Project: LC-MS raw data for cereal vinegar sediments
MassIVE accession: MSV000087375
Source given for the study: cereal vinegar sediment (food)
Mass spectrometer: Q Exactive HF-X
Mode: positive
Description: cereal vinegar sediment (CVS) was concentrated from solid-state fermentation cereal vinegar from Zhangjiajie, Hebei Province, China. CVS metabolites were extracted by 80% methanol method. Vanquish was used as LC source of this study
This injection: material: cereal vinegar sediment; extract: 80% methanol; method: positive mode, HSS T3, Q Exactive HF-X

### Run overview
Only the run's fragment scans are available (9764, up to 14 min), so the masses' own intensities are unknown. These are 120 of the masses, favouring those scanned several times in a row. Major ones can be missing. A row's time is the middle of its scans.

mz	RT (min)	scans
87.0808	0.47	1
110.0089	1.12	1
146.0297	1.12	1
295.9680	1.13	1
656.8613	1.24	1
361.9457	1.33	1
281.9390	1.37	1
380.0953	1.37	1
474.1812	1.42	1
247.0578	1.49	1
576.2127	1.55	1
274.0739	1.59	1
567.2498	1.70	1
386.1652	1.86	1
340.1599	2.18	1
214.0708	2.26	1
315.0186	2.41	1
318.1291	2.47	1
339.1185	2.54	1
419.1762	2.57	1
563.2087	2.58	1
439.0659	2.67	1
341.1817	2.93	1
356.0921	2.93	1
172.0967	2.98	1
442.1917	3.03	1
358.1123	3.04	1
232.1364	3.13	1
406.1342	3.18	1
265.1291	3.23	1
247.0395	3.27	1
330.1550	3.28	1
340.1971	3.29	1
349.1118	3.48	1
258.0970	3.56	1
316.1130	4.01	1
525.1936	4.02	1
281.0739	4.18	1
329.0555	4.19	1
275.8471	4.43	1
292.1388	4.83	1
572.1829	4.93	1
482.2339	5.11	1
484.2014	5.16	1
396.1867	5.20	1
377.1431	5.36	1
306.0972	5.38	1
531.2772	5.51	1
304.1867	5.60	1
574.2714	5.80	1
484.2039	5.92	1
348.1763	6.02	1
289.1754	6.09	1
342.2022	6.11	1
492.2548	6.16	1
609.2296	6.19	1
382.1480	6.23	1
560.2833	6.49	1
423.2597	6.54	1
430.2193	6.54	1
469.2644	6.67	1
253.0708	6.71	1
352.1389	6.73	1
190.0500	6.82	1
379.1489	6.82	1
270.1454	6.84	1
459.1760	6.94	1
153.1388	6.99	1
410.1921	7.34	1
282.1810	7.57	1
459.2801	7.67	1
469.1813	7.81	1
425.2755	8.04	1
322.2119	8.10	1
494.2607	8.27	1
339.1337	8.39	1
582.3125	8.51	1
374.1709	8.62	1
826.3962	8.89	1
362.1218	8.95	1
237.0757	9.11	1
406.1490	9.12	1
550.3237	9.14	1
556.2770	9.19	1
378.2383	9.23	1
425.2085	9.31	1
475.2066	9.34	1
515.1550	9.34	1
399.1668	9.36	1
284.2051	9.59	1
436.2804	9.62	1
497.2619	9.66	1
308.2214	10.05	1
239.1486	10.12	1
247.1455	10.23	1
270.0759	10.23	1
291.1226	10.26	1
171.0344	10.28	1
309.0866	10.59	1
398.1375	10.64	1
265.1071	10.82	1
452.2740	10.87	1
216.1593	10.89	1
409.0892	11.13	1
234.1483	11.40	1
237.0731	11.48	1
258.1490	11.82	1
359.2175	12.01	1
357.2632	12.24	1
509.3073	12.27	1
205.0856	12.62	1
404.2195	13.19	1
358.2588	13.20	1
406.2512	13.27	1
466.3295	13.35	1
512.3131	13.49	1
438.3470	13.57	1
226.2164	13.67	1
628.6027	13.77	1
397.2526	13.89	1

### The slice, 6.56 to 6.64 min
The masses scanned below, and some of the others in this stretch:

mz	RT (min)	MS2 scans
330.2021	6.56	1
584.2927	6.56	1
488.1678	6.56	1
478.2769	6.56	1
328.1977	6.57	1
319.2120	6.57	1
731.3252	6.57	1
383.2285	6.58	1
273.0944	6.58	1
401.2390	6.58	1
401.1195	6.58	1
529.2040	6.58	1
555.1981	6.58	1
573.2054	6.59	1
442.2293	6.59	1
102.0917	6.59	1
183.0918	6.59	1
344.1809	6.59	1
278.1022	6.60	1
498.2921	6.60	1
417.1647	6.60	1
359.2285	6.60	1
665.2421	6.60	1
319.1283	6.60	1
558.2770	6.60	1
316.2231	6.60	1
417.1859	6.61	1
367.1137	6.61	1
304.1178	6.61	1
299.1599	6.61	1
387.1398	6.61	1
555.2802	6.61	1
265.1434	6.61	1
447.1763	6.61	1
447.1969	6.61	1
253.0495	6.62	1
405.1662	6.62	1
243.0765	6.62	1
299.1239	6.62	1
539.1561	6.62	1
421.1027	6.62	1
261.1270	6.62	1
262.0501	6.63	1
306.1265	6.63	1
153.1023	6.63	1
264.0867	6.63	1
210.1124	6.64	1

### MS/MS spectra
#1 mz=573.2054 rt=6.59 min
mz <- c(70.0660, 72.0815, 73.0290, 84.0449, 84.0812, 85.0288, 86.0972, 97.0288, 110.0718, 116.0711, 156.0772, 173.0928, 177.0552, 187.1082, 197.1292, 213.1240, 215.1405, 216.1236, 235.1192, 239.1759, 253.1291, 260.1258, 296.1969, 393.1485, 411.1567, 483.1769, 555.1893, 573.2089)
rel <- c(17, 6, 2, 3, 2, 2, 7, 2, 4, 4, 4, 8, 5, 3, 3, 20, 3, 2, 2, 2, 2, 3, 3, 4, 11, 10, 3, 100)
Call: By mass alone: 173.0928 C7H13N2O3+, 156.0772 C6H10N3O2+, 116.0711 C5H10NO2+, 110.0718 C5H8N3+, 97.0288 C5H5O2+, 86.0972 C5H12N+, 85.0288 C4H5O2+, 84.0812 C5H10N+, 84.0449 C4H6NO+, 73.0290 C3H5O2+, 72.0815 C4H10N+, 70.0660 C4H8N+. No formula scored well. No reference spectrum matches.

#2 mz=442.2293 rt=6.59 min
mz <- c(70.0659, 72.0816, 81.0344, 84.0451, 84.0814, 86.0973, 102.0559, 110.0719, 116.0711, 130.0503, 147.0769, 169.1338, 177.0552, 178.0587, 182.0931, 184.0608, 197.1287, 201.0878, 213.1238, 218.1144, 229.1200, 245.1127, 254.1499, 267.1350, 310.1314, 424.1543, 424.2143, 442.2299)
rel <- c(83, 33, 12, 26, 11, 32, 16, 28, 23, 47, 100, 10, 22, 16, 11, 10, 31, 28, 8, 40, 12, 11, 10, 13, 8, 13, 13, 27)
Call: Tentative composition C19H32N5O7+. Confidence 0.54.
Chance of each structure for C19H31N5O7 [M+H]+: CCC(C)C(NC(=O)C(C)NC(=O)C1CCC(=O)N1)C(=O)NC(CCC(N)=O)C(=O)O (in silico) (11%); something else (89%)
Annotated peaks: 442.2299 C19H32N5O7+ precursor; 310.1314 C16H16N5O2+; 267.1350 C13H19N2O4+; 245.1127 C8H15N5O4+•; 229.1200 C10H17N2O4+; 218.1144 C8H16N3O4+; 213.1238 C10H17N2O3+; 201.0878 C8H13N2O4+; 197.1287 C10H17N2O2+; 184.0608 C8H10NO4+; 182.0931 C8H12N3O2+; 177.0552 C10H9O3+; 169.1338 C9H17N2O+; 147.0769 C5H11N2O3+; 130.0503 C5H8NO3+; 116.0711 C5H10NO2+; 110.0719 C5H8N3+; 102.0559 C4H8NO2+; 86.0973 C5H12N+; 84.0814 C5H10N+; 84.0451 C4H6NO+; 81.0344 C5H5O+; 72.0816 C4H10N+; 70.0659 C4H8N+

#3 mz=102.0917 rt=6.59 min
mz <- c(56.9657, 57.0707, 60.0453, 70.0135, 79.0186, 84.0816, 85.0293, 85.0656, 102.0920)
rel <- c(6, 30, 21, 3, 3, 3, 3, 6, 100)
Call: Composition C5H12NO+; not identified further. Confidence 1.00.
Annotated peaks: 102.0920 C5H12NO+ precursor; 85.0656 C5H9O+; 84.0816 C5H10N+; 60.0453 C2H6NO+; 57.0707 C4H9+

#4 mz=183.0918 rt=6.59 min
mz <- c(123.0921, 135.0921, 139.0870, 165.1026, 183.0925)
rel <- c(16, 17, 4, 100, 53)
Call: No formula scored well. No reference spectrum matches.

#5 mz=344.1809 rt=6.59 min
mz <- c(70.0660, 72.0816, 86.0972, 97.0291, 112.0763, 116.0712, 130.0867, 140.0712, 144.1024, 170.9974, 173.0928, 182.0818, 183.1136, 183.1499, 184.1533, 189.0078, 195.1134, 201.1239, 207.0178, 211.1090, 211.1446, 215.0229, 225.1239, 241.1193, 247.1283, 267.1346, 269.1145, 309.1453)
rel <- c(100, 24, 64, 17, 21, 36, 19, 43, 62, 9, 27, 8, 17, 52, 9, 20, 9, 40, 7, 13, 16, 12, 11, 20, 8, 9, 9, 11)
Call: Ion C15H26N3O6+, likely [M+H]+ of C15H25N3O6; structure open. Confidence 0.72.
Annotated peaks: 309.1453 C15H21N2O5+; 269.1145 C12H17N2O5+; 267.1346 C13H19N2O4+; 241.1193 C11H17N2O4+; 225.1239 C11H17N2O3+; 211.1446 C11H19N2O2+; 211.1090 C10H15N2O3+; 201.1239 C9H17N2O3+; 195.1134 C10H15N2O2+; 183.1499 C10H19N2O+; 183.1136 C9H15N2O2+; 182.0818 C9H12NO3+; 173.0928 C7H13N2O3+; 144.1024 C7H14NO2+; 140.0712 C7H10NO2+; 130.0867 C6H12NO2+; 116.0712 C5H10NO2+; 112.0763 C6H10NO+; 97.0291 C5H5O2+; 86.0972 C5H12N+; 72.0816 C4H10N+; 70.0660 C4H8N+

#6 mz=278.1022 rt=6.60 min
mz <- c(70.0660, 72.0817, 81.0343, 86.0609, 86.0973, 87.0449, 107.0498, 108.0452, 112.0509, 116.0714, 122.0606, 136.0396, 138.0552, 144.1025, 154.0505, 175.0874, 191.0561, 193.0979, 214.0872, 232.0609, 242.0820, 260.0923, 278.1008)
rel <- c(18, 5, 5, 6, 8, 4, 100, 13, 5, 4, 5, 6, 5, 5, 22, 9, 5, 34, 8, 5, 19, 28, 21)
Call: Composition C14H16NO5+; not identified further. Confidence 0.98.
Annotated peaks: 278.1008 C14H16NO5+ precursor; 260.0923 C14H14NO4+; 242.0820 C14H12NO3+; 232.0609 C12H10NO4+; 214.0872 C13H12NO2+; 154.0505 C7H8NO3+; 138.0552 C7H8NO2+; 136.0396 C7H6NO2+; 122.0606 C7H8NO+; 116.0714 C5H10NO2+; 108.0452 C6H6NO+; 107.0498 C7H7O+; 87.0449 C4H7O2+; 86.0609 C4H8NO+; 81.0343 C5H5O+; 72.0817 C4H10N+; 70.0660 C4H8N+

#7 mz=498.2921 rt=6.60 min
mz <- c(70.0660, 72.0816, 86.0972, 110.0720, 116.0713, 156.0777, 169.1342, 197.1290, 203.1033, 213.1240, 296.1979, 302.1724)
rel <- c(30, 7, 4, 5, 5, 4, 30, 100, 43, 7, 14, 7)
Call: Ion C23H40N5O7+, likely [M+H]+ of C23H39N5O7; structure open. Confidence 0.99. Class: Polypeptides.
Annotated peaks: 302.1724 C13H24N3O5+; 296.1979 C15H26N3O3+; 213.1240 C10H17N2O3+; 203.1033 C8H15N2O4+; 197.1290 C10H17N2O2+; 169.1342 C9H17N2O+; 156.0777 C6H10N3O2+; 116.0713 C5H10NO2+; 110.0720 C5H8N3+; 86.0972 C5H12N+; 72.0816 C4H10N+; 70.0660 C4H8N+

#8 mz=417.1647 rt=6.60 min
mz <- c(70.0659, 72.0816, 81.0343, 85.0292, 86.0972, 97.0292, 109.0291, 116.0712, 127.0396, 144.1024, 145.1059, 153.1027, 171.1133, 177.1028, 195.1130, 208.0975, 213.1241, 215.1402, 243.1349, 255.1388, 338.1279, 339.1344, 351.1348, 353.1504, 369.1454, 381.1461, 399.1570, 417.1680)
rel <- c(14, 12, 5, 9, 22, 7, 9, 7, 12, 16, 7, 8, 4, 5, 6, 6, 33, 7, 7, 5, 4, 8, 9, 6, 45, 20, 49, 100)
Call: Mass differences fit H2O to 399.1570, 2 H2O to 381.1461, CH2O2 + H2O to 353.1504. Ranked ion formulas (unconfirmed): C21H25N2O7+ 0.66. The first would be C21H24N2O7 as [M+H]+. If C21H25N2O7+: fragment formulas: 399.1570 C21H23N2O6+, 381.1461 C21H21N2O5+, 369.1454 C20H21N2O5+, 353.1504 C20H21N2O4+, 351.1348 C20H19N2O4+, 339.1344 C19H19N2O4+, 255.1388 C17H19O2+, 243.1349 C11H19N2O4+, 215.1402 C10H19N2O3+, 213.1241 C10H17N2O3+, 208.0975 C11H14NO3+, 195.1130 C10H15N2O2+, 177.1028 C10H13N2O+, 171.1133 C8H15N2O2+, 153.1027 C8H13N2O+, 144.1024 C7H14NO2+, 127.0396 C6H7O3+, 116.0712 C5H10NO2+, 109.0291 C6H5O2+, 97.0292 C5H5O2+, 86.0972 C5H12N+, 85.0292 C4H5O2+, 81.0343 C5H5O+, 72.0816 C4H10N+, 70.0659 C4H8N+. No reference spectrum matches.

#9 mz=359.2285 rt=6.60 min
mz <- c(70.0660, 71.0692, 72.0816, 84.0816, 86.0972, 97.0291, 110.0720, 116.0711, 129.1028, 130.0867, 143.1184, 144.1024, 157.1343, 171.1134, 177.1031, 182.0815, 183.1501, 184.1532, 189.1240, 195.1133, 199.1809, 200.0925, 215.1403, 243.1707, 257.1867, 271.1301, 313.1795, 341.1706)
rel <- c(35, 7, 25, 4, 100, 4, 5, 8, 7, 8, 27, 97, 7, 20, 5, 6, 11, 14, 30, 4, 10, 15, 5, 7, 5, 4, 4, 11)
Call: Ion C16H31N4O5+, likely [M+H]+ of C16H30N4O5; structure open. Confidence 0.80.
Annotated peaks: 271.1301 C12H19N2O5+; 257.1867 C13H25N2O3+; 243.1707 C12H23N2O3+; 215.1403 C10H19N2O3+; 200.0925 C9H14NO4+; 199.1809 C11H23N2O+; 195.1133 C10H15N2O2+; 189.1240 C8H17N2O3+; 183.1501 C10H19N2O+; 182.0815 C9H12NO3+; 177.1031 C10H13N2O+; 171.1134 C8H15N2O2+; 157.1343 C8H17N2O+; 144.1024 C7H14NO2+; 143.1184 C7H15N2O+; 130.0867 C6H12NO2+; 129.1028 C6H13N2O+; 116.0711 C5H10NO2+; 110.0720 C5H8N3+; 97.0291 C5H5O2+; 86.0972 C5H12N+; 84.0816 C5H10N+; 72.0816 C4H10N+; 70.0660 C4H8N+

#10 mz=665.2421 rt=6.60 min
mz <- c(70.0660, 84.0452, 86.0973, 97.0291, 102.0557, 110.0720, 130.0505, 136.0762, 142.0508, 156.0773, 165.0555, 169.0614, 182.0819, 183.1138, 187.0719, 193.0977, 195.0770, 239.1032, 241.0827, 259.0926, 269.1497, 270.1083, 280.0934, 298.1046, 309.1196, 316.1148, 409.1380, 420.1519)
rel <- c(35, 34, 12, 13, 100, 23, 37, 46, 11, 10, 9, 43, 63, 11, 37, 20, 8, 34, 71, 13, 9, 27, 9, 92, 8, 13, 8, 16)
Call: By mass alone: 169.0614 C7H9N2O3+, 156.0773 C6H10N3O2+, 142.0508 C6H8NO3+, 136.0762 C8H10NO+, 130.0505 C5H8NO3+, 110.0720 C5H8N3+, 102.0557 C4H8NO2+, 97.0291 C5H5O2+, 86.0973 C5H12N+, 84.0452 C4H6NO+, 70.0660 C4H8N+. No formula scored well. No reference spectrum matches.

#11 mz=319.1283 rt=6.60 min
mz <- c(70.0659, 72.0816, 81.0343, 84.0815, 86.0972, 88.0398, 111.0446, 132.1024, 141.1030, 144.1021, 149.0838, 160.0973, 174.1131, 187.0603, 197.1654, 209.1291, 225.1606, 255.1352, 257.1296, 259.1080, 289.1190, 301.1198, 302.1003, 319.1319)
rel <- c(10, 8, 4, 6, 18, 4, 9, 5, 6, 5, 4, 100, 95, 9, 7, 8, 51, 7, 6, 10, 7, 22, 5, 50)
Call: Tentative composition C16H19N2O5+. This ion alone may not settle the call.

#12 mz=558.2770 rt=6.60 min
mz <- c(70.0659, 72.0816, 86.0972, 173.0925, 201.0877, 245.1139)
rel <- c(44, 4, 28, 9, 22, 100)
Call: Tentative composition C24H40N5O10+. Confidence 0.61.
Annotated peaks: 245.1139 C10H17N2O5+; 201.0877 C8H13N2O4+; 173.0925 C7H13N2O3+; 86.0972 C5H12N+; 72.0816 C4H10N+; 70.0659 C4H8N+

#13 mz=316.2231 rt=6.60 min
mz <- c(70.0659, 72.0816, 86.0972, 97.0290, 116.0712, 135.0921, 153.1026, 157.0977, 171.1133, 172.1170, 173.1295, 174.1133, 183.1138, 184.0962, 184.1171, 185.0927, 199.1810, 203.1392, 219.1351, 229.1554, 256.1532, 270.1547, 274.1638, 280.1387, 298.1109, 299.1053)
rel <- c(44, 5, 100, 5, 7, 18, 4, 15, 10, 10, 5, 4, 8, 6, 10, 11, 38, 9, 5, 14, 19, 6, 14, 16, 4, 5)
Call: Tentative composition C15H30N3O4+. Confidence 0.54.
Chance of each structure for C15H29N3O4 [M+H]+: Leu-Leu-Ala, CC(C)CC(N)C(=O)NC(CC(C)C)C(=O)NC(C)C(=O)O (20%); Ile-Ile-Ala, CCC(C)C(N)C(=O)NC(C(=O)NC(C)C(=O)O)C(C)CC (10%); Ile-Leu-Ala, CCC(C)C(N)C(=O)NC(CC(C)C)C(=O)NC(C)C(=O)O (8%); Leu-Ile-Ala, CCC(C)C(NC(=O)C(N)CC(C)C)C(=O)NC(C)C(=O)O (7%); something else (55%)
Annotated peaks: 229.1554 C11H21N2O3+; 219.1351 C9H19N2O4+; 203.1392 C9H19N2O3+; 199.1810 C11H23N2O+; 185.0927 C8H13N2O3+; 183.1138 C9H15N2O2+; 174.1133 C8H16NO3+; 173.1295 C8H17N2O2+; 171.1133 C8H15N2O2+; 157.0977 C7H13N2O2+; 153.1026 C8H13N2O+; 135.0921 C8H11N2+; 116.0712 C5H10NO2+; 97.0290 C5H5O2+; 86.0972 C5H12N+; 72.0816 C4H10N+; 70.0659 C4H8N+

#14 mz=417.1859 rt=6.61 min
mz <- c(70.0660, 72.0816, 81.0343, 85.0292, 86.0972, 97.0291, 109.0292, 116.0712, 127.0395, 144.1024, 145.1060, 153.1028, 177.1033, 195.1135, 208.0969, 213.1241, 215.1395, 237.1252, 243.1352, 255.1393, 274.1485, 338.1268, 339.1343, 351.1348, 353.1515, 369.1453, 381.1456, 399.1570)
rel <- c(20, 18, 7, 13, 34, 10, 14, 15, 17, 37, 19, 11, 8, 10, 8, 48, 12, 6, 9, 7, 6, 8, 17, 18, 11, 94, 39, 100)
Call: By mass alone: 153.1028 C8H13N2O+, 144.1024 C7H14NO2+, 127.0395 C6H7O3+, 116.0712 C5H10NO2+, 109.0292 C6H5O2+, 97.0291 C5H5O2+, 86.0972 C5H12N+, 85.0292 C4H5O2+, 81.0343 C5H5O+, 72.0816 C4H10N+, 70.0660 C4H8N+. No formula scored well. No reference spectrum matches.

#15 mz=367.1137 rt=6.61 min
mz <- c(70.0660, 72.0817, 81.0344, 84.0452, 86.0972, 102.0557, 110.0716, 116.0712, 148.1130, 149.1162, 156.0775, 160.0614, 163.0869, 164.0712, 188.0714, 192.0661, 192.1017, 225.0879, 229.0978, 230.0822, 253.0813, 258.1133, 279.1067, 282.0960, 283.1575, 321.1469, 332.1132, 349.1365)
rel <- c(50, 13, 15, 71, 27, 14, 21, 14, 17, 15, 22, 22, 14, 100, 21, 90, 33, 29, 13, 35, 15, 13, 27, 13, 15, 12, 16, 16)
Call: By mass alone: 160.0614 C6H10NO4+, 156.0775 C6H10N3O2+, 148.1130 C10H14N+, 116.0712 C5H10NO2+, 110.0716 C5H8N3+, 102.0557 C4H8NO2+, 86.0972 C5H12N+, 84.0452 C4H6NO+, 81.0344 C5H5O+, 72.0817 C4H10N+, 70.0660 C4H8N+. No formula scored well. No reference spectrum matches.

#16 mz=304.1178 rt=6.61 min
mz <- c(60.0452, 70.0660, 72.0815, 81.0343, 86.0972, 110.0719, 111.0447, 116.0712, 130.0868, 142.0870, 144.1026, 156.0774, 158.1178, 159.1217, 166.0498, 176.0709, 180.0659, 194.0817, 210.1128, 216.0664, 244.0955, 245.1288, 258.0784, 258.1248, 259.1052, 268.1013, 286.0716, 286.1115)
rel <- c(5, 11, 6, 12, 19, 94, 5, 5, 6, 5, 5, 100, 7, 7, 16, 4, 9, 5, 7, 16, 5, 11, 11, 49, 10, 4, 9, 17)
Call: Mass differences fit C2H6O to 258.0784. By mass alone: 156.0774 C6H10N3O2+, 130.0868 C6H12NO2+, 111.0447 C6H7O2+, 110.0719 C5H8N3+, 86.0972 C5H12N+, 81.0343 C5H5O+, 72.0815 C4H10N+, 70.0660 C4H8N+. No formula scored well. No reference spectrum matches.

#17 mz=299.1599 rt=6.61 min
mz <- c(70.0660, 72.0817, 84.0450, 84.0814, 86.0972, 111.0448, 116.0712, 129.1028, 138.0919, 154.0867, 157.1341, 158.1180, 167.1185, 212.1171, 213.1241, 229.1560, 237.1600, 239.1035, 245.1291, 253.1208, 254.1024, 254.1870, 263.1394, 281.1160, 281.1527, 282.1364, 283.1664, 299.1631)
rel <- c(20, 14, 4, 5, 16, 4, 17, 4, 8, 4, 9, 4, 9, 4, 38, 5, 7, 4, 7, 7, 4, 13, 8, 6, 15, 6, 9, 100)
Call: Composition C14H23N2O5+; not identified further. Confidence 0.99.
Annotated peaks: 299.1631 C14H23N2O5+ precursor; 263.1394 C14H19N2O3+; 245.1291 C14H17N2O2+; 239.1035 C11H15N2O4+; 237.1600 C13H21N2O2+; 229.1560 C11H21N2O3+; 213.1241 C10H17N2O3+; 212.1171 C10H16N2O3+•; 167.1185 C9H15N2O+; 158.1180 C8H16NO2+; 157.1341 C8H17N2O+; 154.0867 C8H12NO2+; 138.0919 C8H12NO+; 129.1028 C6H13N2O+; 116.0712 C5H10NO2+; 111.0448 C6H7O2+; 86.0972 C5H12N+; 84.0814 C5H10N+; 84.0450 C4H6NO+; 72.0817 C4H10N+; 70.0660 C4H8N+

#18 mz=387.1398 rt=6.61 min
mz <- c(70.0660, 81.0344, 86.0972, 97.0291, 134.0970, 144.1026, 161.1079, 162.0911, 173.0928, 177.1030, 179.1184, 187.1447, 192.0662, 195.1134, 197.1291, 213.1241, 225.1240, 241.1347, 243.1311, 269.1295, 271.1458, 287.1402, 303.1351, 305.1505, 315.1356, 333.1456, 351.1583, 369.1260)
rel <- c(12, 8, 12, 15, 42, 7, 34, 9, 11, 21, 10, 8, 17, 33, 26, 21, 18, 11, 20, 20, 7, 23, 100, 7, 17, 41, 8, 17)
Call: By mass alone: 173.0928 C7H13N2O3+, 161.1079 C10H13N2+, 144.1026 C7H14NO2+, 134.0970 C9H12N+, 97.0291 C5H5O2+, 86.0972 C5H12N+, 81.0344 C5H5O+, 70.0660 C4H8N+. No formula scored well. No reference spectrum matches.

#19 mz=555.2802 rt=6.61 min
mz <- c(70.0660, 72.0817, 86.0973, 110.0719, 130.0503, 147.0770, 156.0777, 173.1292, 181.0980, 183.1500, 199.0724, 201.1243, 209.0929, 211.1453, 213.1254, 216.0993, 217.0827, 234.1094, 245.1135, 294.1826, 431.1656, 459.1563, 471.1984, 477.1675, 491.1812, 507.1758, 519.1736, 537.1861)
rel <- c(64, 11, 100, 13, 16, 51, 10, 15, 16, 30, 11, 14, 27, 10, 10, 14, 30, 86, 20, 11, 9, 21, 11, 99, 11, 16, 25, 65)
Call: By mass alone: 173.1292 C8H17N2O2+, 156.0777 C6H10N3O2+, 147.0770 C5H11N2O3+, 130.0503 C5H8NO3+, 110.0719 C5H8N3+, 86.0973 C5H12N+, 70.0660 C4H8N+. No formula scored well. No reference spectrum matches.

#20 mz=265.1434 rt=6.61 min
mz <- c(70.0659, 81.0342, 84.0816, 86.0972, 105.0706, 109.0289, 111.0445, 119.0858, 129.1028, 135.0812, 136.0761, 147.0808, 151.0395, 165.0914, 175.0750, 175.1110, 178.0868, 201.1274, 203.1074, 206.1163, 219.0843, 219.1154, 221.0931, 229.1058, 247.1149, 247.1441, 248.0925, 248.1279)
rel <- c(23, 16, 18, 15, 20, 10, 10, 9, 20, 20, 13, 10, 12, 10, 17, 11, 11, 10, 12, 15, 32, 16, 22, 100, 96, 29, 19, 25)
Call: By mass alone: 135.0812 C9H11O+, 129.1028 C6H13N2O+, 119.0858 C9H11+, 111.0445 C6H7O2+, 109.0289 C6H5O2+, 105.0706 C8H9+, 86.0972 C5H12N+, 84.0816 C5H10N+, 81.0342 C5H5O+, 70.0659 C4H8N+. No formula scored well. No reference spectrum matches.

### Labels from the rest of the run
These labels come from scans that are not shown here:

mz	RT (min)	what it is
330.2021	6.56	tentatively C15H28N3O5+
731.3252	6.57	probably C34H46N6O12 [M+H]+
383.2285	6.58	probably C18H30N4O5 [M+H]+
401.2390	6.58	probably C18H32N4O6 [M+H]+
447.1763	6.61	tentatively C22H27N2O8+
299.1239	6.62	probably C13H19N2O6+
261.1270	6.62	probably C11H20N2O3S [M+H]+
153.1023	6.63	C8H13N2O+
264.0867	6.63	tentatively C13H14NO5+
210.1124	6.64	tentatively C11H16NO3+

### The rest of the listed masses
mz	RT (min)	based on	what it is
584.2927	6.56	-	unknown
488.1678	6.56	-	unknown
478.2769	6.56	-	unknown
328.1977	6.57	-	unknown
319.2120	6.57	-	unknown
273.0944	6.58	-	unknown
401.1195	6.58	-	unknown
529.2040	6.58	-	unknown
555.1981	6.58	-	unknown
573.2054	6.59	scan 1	unknown
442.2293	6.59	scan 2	tentatively C19H32N5O7+
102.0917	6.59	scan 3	C5H12NO+
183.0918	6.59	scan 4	unknown
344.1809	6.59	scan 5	probably C15H25N3O6 [M+H]+
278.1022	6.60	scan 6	C14H16NO5+
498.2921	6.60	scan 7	probably C23H39N5O7 [M+H]+
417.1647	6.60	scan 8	unknown
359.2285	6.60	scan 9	probably C16H30N4O5 [M+H]+
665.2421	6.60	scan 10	unknown
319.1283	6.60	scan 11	tentatively C16H19N2O5+
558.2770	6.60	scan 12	tentatively C24H40N5O10+
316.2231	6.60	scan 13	tentatively C15H30N3O4+
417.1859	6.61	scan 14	unknown
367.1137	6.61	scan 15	unknown
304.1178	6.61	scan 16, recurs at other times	unknown (perhaps background, or a peak's tail)
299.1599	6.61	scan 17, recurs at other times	C14H23N2O5+ (perhaps background, or a peak's tail)
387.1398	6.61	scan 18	unknown
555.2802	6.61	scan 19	unknown
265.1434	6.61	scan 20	unknown
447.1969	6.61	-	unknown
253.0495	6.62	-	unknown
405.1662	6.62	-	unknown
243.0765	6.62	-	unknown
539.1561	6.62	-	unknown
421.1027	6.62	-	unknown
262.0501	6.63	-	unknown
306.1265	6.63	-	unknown